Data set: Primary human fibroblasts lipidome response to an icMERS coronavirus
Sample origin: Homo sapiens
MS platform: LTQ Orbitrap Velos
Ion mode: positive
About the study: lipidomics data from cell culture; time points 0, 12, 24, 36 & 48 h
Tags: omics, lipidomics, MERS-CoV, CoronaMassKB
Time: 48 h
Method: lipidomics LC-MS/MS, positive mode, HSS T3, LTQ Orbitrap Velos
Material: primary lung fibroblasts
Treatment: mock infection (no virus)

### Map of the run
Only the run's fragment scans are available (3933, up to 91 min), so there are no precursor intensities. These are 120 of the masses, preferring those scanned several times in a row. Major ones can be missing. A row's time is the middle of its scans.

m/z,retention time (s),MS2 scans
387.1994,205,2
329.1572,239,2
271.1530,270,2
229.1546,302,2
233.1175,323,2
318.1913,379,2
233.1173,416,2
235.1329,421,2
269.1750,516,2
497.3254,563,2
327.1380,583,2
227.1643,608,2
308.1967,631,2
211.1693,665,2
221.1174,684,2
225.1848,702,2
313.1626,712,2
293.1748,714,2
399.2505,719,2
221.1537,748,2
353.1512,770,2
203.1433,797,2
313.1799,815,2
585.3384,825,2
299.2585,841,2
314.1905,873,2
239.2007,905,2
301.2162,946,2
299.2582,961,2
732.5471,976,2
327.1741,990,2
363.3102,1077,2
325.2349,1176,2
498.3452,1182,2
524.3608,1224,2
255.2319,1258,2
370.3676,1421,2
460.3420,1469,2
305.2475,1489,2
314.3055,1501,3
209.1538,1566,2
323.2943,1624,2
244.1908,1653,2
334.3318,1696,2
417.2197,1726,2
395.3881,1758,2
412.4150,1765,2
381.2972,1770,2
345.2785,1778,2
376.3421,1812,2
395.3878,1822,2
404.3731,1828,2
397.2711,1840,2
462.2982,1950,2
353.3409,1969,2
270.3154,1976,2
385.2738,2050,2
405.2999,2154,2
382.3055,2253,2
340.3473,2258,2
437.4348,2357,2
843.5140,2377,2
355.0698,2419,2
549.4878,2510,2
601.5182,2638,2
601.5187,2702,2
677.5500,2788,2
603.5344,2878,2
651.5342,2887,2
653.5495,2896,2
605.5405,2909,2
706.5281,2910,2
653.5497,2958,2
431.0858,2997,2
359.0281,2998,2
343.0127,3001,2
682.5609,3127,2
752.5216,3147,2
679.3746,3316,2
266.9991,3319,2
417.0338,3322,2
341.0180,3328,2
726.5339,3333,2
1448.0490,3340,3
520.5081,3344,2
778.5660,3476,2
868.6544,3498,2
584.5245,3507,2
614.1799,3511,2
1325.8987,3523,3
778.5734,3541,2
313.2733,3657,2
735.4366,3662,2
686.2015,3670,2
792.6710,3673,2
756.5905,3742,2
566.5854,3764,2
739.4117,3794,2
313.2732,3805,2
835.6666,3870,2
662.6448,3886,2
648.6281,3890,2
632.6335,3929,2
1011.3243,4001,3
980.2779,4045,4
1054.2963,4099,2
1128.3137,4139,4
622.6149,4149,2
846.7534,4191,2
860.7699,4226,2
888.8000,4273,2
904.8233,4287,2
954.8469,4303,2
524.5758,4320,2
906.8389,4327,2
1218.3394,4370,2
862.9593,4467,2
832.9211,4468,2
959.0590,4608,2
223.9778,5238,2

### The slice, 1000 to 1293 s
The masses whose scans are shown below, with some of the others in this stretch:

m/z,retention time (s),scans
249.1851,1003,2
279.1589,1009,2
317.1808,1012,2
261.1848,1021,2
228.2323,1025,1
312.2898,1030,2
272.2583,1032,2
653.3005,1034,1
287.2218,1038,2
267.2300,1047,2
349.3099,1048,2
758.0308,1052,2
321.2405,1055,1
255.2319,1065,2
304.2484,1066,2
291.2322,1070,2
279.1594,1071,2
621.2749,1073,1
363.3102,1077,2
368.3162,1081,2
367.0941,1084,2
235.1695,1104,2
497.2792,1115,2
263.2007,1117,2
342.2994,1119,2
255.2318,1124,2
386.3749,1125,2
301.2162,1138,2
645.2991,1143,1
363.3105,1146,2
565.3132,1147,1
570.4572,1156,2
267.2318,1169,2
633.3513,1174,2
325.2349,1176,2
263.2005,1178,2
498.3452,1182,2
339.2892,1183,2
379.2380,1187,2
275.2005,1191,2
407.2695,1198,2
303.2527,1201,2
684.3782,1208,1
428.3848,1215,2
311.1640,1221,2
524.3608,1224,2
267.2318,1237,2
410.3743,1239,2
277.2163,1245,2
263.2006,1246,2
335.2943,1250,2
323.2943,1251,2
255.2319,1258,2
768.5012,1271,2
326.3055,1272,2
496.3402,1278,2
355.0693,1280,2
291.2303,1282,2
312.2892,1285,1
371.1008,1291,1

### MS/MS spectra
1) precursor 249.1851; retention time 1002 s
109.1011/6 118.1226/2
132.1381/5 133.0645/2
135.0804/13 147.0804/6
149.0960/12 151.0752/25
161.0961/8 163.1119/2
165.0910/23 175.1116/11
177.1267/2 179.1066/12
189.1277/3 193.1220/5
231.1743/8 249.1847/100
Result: Ion C16H25O2+, likely [M+H]+ of C16H24O2; structure open. Confidence 0.96.
Annotated peaks:
- 249.1847 precursor
- 231.1743 C16H23O+ (H2O lost)
- 193.1220 C12H17O2+ (C4H8 lost)
- 189.1277 C13H17O+ (C3H8O lost)
- 179.1066 C11H15O2+ (C5H10 lost)
- 177.1267 C12H17O+ (C4H8O lost)
- 175.1116 C12H15O+ (C4H10O lost)
- 165.0910 C10H13O2+ (C6H12 lost)
- 163.1119 C11H15O+ (C5H10O lost)
- 161.0961 C11H13O+ (C5H12O lost)
- 151.0752 C9H11O2+ (C7H14 lost)
- 149.0960 C10H13O+
- 147.0804 C10H11O+
- 135.0804 C9H11O+
- 133.0645 C9H9O+
- 109.1011 C8H13+

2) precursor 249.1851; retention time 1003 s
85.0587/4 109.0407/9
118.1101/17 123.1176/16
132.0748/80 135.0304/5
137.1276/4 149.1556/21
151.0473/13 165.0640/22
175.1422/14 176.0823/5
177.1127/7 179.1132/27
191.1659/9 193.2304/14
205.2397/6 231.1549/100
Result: Ion formula C16H25O2+; adduct and structure open. A better scan would help confirm this. Much of the strong signal is not assigned to this ion.

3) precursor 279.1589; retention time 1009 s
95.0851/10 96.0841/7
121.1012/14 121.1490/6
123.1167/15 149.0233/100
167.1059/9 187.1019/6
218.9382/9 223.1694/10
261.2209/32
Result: Ion C16H23O4+, likely [M+H]+ of C16H22O4; structure open. Confidence 0.91. Class: Benzene and substituted derivatives.
Annotated peaks:
- 223.1694 C14H23O2+ (C2O2 lost)
- 167.1059 C10H15O2+
- 149.0233 C8H5O3+
- 123.1167 C9H15+
- 121.1012 C9H13+
- 95.0851 C7H11+

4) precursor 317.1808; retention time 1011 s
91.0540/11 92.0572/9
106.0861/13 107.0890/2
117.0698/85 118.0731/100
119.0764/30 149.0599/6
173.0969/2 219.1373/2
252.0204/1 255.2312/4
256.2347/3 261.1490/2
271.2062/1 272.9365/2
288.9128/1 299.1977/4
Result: Low-mass fragments fit 117.0698 C9H9+, 106.0861 C4H12NO2+, 91.0540 C7H7+. No confident formula. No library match.

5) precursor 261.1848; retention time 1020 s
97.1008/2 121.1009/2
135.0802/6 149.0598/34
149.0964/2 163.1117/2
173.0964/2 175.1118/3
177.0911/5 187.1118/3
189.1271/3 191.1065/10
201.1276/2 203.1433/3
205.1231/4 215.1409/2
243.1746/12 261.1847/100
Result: Ion C17H25O2+, likely [M+H]+ of C17H24O2; structure open. Confidence 0.83.
Annotated peaks:
- 261.1847 precursor
- 243.1746 C17H23O+ (H2O lost)
- 205.1231 C13H17O2+ (C4H8 lost)
- 203.1433 C14H19O+ (C3H6O lost)
- 201.1276 C14H17O+ (C3H8O lost)
- 191.1065 C12H15O2+ (C5H10 lost)
- 189.1271 C13H17O+ (C4H8O lost)
- 187.1118 C13H15O+ (C4H10O lost)
- 177.0911 C11H13O2+ (C6H12 lost)
- 175.1118 C12H15O+ (C5H10O lost)
- 173.0964 C12H13O+ (C5H12O lost)
- 163.1117 C11H15O+ (C6H10O lost)
- 149.0964 C10H13O+
- 149.0598 C9H9O2+
- 135.0802 C9H11O+
- 121.1009 C9H13+
- 97.1008 C7H13+

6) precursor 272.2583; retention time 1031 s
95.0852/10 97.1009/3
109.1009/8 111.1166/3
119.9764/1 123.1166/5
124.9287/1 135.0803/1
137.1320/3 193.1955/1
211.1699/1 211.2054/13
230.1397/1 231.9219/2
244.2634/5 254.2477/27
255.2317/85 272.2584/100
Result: Ion C16H34NO2+, likely [M+H]+ of C16H33NO2; structure open. Confidence 0.95. Class: Organonitrogen compounds.
Annotated peaks:
- 272.2584 precursor
- 255.2317 C16H31O2+ (NH3 lost)
- 254.2477 C16H32NO+ (H2O lost)
- 244.2634 C15H34NO+ (CO lost)
- 211.2054 C14H27O+ (C2H7NO lost)
- 123.1166 C9H15+
- 109.1009 C8H13+
- 95.0852 C7H11+

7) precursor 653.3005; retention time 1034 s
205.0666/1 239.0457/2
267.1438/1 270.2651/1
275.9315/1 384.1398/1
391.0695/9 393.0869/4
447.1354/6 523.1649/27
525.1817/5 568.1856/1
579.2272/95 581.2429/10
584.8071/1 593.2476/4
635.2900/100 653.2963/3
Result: Mass differences fit H2O to 635.2900. Ranked ion formulas (unconfirmed): C36H43F2N2O7+, score 0.88; C34H45N4O7S+, score 0.12. Top candidate: [M+H]+ of C36H42F2N2O7. If C36H43F2N2O7+: fragments: 635.2900 C36H41F2N2O6+, 581.2429 C32H35F2N2O6+, 579.2272 C32H33F2N2O6+, 525.1817 C28H27F2N2O6+, 523.1649 C28H25F2N2O6+, 393.0869 C21H14FN2O5+. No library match.

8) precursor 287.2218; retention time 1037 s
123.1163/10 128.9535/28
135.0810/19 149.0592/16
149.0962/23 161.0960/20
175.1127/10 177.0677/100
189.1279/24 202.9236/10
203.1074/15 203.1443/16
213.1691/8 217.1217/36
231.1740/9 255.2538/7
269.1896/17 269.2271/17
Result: Best ion formula, uncertain: C16H31O4+. A better scan would help confirm this.

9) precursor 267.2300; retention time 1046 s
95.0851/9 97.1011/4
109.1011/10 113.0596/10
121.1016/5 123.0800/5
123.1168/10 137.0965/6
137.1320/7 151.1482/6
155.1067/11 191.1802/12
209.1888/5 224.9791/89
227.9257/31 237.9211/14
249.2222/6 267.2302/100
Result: Low-mass fragments fit 155.1067 C9H15O2+, 151.1482 C11H19+, 137.1320 C10H17+, 123.1168 C9H15+, 113.0596 C6H9O2+, 109.1011 C8H13+, 95.0851 C7H11+. No confident formula. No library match.

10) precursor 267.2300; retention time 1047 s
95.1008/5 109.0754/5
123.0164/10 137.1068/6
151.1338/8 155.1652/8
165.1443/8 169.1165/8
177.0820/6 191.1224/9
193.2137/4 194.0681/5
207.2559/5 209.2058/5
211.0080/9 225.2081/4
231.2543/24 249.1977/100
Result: Mass differences fit HCl to 231.2543. No confident formula. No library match.

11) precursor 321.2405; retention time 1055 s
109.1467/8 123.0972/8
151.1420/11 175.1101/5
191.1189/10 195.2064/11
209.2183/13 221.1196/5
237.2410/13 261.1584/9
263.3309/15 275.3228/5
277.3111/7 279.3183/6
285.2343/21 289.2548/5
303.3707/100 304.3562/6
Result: Best ion formula, uncertain: C18H34NaO3+. Another ion of the same compound would help confirm this. Much of the strong signal is not assigned to this ion.

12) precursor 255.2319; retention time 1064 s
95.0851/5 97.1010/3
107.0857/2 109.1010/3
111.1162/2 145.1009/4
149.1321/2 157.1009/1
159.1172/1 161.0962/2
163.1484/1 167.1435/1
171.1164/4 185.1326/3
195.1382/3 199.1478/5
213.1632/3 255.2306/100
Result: Best ion formula, uncertain: C16H31O2+.

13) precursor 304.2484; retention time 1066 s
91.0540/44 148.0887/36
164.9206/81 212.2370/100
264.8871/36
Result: Best ion formula, uncertain: C16H34NO4+. A better scan would help confirm this. Confidence 0.81.
Ranked candidates for C16H33NO4 [M+H]+:
- 2-decyl-2-(hydroxymethyl)piperidine-3,4,5-triol, CCCCCCCCCCC1(CO)NCC(O)C(O)C1O 5%
- CCCCCCCCCCC(O)C1NC(CO)C(O)C1O 4%
- N-[1,3-dihydroxy-2-(hydroxymethyl)propan-2-yl]dodecanamide, CCCCCCCCCCCC(=O)NC(CO)(CO)CO 4%
- not listed 87%
Annotated peaks:
- 212.2370 C14H30N+ (C2H4O4 lost)
- 148.0887 C10H12O+•
- 91.0540 C7H7+

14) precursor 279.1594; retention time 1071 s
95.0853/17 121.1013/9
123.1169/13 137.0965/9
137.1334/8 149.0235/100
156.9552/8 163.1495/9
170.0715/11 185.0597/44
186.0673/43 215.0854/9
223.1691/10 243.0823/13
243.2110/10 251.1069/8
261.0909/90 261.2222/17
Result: Best ion formula, uncertain: C16H23O4+.

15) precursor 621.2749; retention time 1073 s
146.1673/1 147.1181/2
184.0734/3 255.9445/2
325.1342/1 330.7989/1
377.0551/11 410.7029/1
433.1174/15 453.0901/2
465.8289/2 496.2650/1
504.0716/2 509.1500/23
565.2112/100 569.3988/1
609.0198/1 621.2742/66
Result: Mass differences fit C4H8 to 565.2112. Ranked ion formulas (unconfirmed): C28H45O15+, score 0.58. Top candidate: [M+H]+ of C28H44O15. If C28H45O15+: fragment formulas: 565.2112 C24H37O15+, 509.1500 C20H29O15+, 433.1174 C14H25O15+, 377.0551 C10H17O15+. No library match.

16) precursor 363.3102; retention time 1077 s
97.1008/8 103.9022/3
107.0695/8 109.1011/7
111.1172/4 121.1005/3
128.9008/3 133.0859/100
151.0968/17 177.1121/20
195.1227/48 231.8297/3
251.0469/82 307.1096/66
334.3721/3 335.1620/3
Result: [M+H]+ of C20H42O5; probably 3,6,9,12-Tetraoxatetracosan-1-ol, CCCCCCCCCCCCOCCOCCOCCOCCO or a near isomer. Confidence 0.89.
Ranked candidates for C20H42O5 [M+H]+:
- 3,6,9,12-Tetraoxatetracosan-1-ol, CCCCCCCCCCCCOCCOCCOCCOCCO 41%
- not listed 59%
Annotated peaks:
- 195.1227 C8H19O5+
- 151.0968 C6H15O4+
- 111.1172 C8H15+
- 109.1011 C8H13+
- 107.0695 C4H11O3+
- 97.1008 C7H13+

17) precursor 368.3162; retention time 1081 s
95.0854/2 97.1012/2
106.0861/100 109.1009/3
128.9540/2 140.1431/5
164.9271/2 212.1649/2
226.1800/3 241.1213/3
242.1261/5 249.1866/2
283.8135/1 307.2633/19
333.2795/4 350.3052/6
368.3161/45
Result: A weak lead: FA 18:2 amide of diethanolamine, C22H41NO3, [M+H]+. Confidence 0.54.
Annotated peaks:
- 368.3161 precursor
- 350.3052 C22H40NO2+ (H2O lost)
- 307.2633 C20H35O2+ (C2H7NO lost)
- 140.1431 C9H18N+
- 106.0861 C4H12NO2+

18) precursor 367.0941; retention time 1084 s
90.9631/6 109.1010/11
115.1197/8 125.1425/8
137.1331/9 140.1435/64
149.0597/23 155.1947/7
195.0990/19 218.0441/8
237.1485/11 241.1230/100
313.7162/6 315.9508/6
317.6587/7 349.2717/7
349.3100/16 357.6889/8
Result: Low-mass fragments fit 140.1435 C9H18N+, 109.1010 C8H13+. No confident formula. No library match.

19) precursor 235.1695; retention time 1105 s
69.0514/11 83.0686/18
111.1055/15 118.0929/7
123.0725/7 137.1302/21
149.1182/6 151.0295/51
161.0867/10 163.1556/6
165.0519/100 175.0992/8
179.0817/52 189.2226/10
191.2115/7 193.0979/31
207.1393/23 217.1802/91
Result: Ion formula C15H23O2+; adduct and structure open. A better scan would help confirm this. Much of the strong signal is not assigned to this ion.

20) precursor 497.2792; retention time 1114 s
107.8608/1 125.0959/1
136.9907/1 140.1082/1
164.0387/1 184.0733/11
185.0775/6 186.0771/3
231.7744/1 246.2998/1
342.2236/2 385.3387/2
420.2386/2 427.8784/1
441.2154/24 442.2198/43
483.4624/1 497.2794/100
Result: Best ion formula, uncertain: C24H41N4O5S+. A better scan would help confirm this.

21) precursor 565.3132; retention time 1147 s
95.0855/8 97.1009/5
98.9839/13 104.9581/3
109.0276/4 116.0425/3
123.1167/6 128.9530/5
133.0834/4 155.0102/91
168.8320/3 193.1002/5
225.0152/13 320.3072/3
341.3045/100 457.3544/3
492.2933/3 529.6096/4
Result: Best ion formula, uncertain: C27H50O10P+. Confidence 0.89. Class: Glycerophospholipids.
Annotated peaks:
- 341.3045 C21H41O3+
- 225.0152 C6H10O7P+
- 193.1002 C15H13+
- 155.0102 C3H8O5P+
- 123.1167 C9H15+
- 98.9839 H4O4P+
- 97.1009 C7H13+
- 95.0855 C7H11+

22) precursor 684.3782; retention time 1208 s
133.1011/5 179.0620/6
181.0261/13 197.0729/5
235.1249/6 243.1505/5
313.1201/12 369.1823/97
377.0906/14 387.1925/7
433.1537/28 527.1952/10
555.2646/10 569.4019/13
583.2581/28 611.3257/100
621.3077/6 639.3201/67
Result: Mass differences fit C2H7N to 639.3201. Low-mass fragments fit 133.1011 C10H13+. Ranked ion formulas (unconfirmed): C35H60NO8P2+, score 0.19. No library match.

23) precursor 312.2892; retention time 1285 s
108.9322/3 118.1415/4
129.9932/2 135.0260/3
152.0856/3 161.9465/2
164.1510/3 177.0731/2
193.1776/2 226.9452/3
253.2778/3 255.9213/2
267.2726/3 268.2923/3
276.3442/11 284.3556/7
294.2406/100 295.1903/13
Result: Best ion formula, uncertain: C19H38NO2+. Much of the strong signal is not assigned to this ion.

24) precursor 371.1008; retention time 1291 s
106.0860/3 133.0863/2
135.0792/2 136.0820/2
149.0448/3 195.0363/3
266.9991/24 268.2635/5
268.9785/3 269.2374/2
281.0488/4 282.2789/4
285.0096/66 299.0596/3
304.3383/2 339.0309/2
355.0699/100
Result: Likely siloxane background ion. A better scan would help confirm this. Confidence 0.93.

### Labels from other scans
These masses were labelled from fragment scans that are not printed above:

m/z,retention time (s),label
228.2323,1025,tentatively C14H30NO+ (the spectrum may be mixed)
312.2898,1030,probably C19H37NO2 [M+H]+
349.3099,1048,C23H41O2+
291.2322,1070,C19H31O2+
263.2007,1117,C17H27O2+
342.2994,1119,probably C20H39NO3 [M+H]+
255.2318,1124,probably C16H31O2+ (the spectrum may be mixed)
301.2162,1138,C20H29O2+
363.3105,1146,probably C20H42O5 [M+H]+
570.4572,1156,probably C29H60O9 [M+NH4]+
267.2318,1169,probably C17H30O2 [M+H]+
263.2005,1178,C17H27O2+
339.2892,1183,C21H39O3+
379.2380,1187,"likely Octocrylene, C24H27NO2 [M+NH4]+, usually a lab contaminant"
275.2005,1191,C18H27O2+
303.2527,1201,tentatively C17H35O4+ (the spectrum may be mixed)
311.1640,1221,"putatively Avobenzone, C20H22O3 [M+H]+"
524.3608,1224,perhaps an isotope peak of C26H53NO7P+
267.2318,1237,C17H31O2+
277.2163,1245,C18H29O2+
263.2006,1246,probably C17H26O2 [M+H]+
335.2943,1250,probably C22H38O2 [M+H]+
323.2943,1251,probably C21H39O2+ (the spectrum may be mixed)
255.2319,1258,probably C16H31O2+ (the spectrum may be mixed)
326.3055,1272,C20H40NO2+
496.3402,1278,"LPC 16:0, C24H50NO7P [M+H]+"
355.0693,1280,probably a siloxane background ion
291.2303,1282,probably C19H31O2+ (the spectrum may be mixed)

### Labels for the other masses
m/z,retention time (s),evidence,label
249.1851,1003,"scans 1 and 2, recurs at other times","probably C16H24O2 [M+H]+ (perhaps background, or a peak's tail)"
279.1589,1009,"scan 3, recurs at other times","probably C16H22O4 [M+H]+ (perhaps background, or a peak's tail)"
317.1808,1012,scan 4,unassigned
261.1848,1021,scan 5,probably C17H24O2 [M+H]+
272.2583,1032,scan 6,probably C16H33NO2 [M+H]+
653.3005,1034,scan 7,unassigned
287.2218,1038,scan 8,tentatively C16H31O4+
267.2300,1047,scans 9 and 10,unassigned
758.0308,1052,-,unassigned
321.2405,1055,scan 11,tentatively C18H34NaO3+ (the spectrum may be mixed)
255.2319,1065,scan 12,tentatively C16H31O2+
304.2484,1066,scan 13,tentatively C16H34NO4+
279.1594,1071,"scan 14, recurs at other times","tentatively C16H23O4+ (perhaps background, or a peak's tail)"
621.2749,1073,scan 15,unassigned
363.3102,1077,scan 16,"likely 3,6,9,12-Tetraoxatetracosan-1-ol or an isomer, C20H42O5 [M+H]+, usually a lab contaminant"
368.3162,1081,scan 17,"tentatively FA 18:2 amide of diethanolamine, C22H41NO3 [M+H]+, usually a lab contaminant"
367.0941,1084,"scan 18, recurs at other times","unassigned (perhaps background, or a peak's tail)"
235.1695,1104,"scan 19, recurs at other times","probably C15H23O2+ (the spectrum may be mixed) (perhaps background, or a peak's tail)"
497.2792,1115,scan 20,tentatively C24H41N4O5S+
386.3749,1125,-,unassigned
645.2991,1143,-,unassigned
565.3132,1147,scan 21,tentatively C27H50O10P+
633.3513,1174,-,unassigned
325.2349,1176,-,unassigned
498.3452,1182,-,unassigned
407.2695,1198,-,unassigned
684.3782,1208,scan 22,unassigned
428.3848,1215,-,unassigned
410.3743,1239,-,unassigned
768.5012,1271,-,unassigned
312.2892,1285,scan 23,tentatively C19H38NO2+ (the spectrum may be mixed)
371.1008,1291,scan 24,probably a siloxane background ion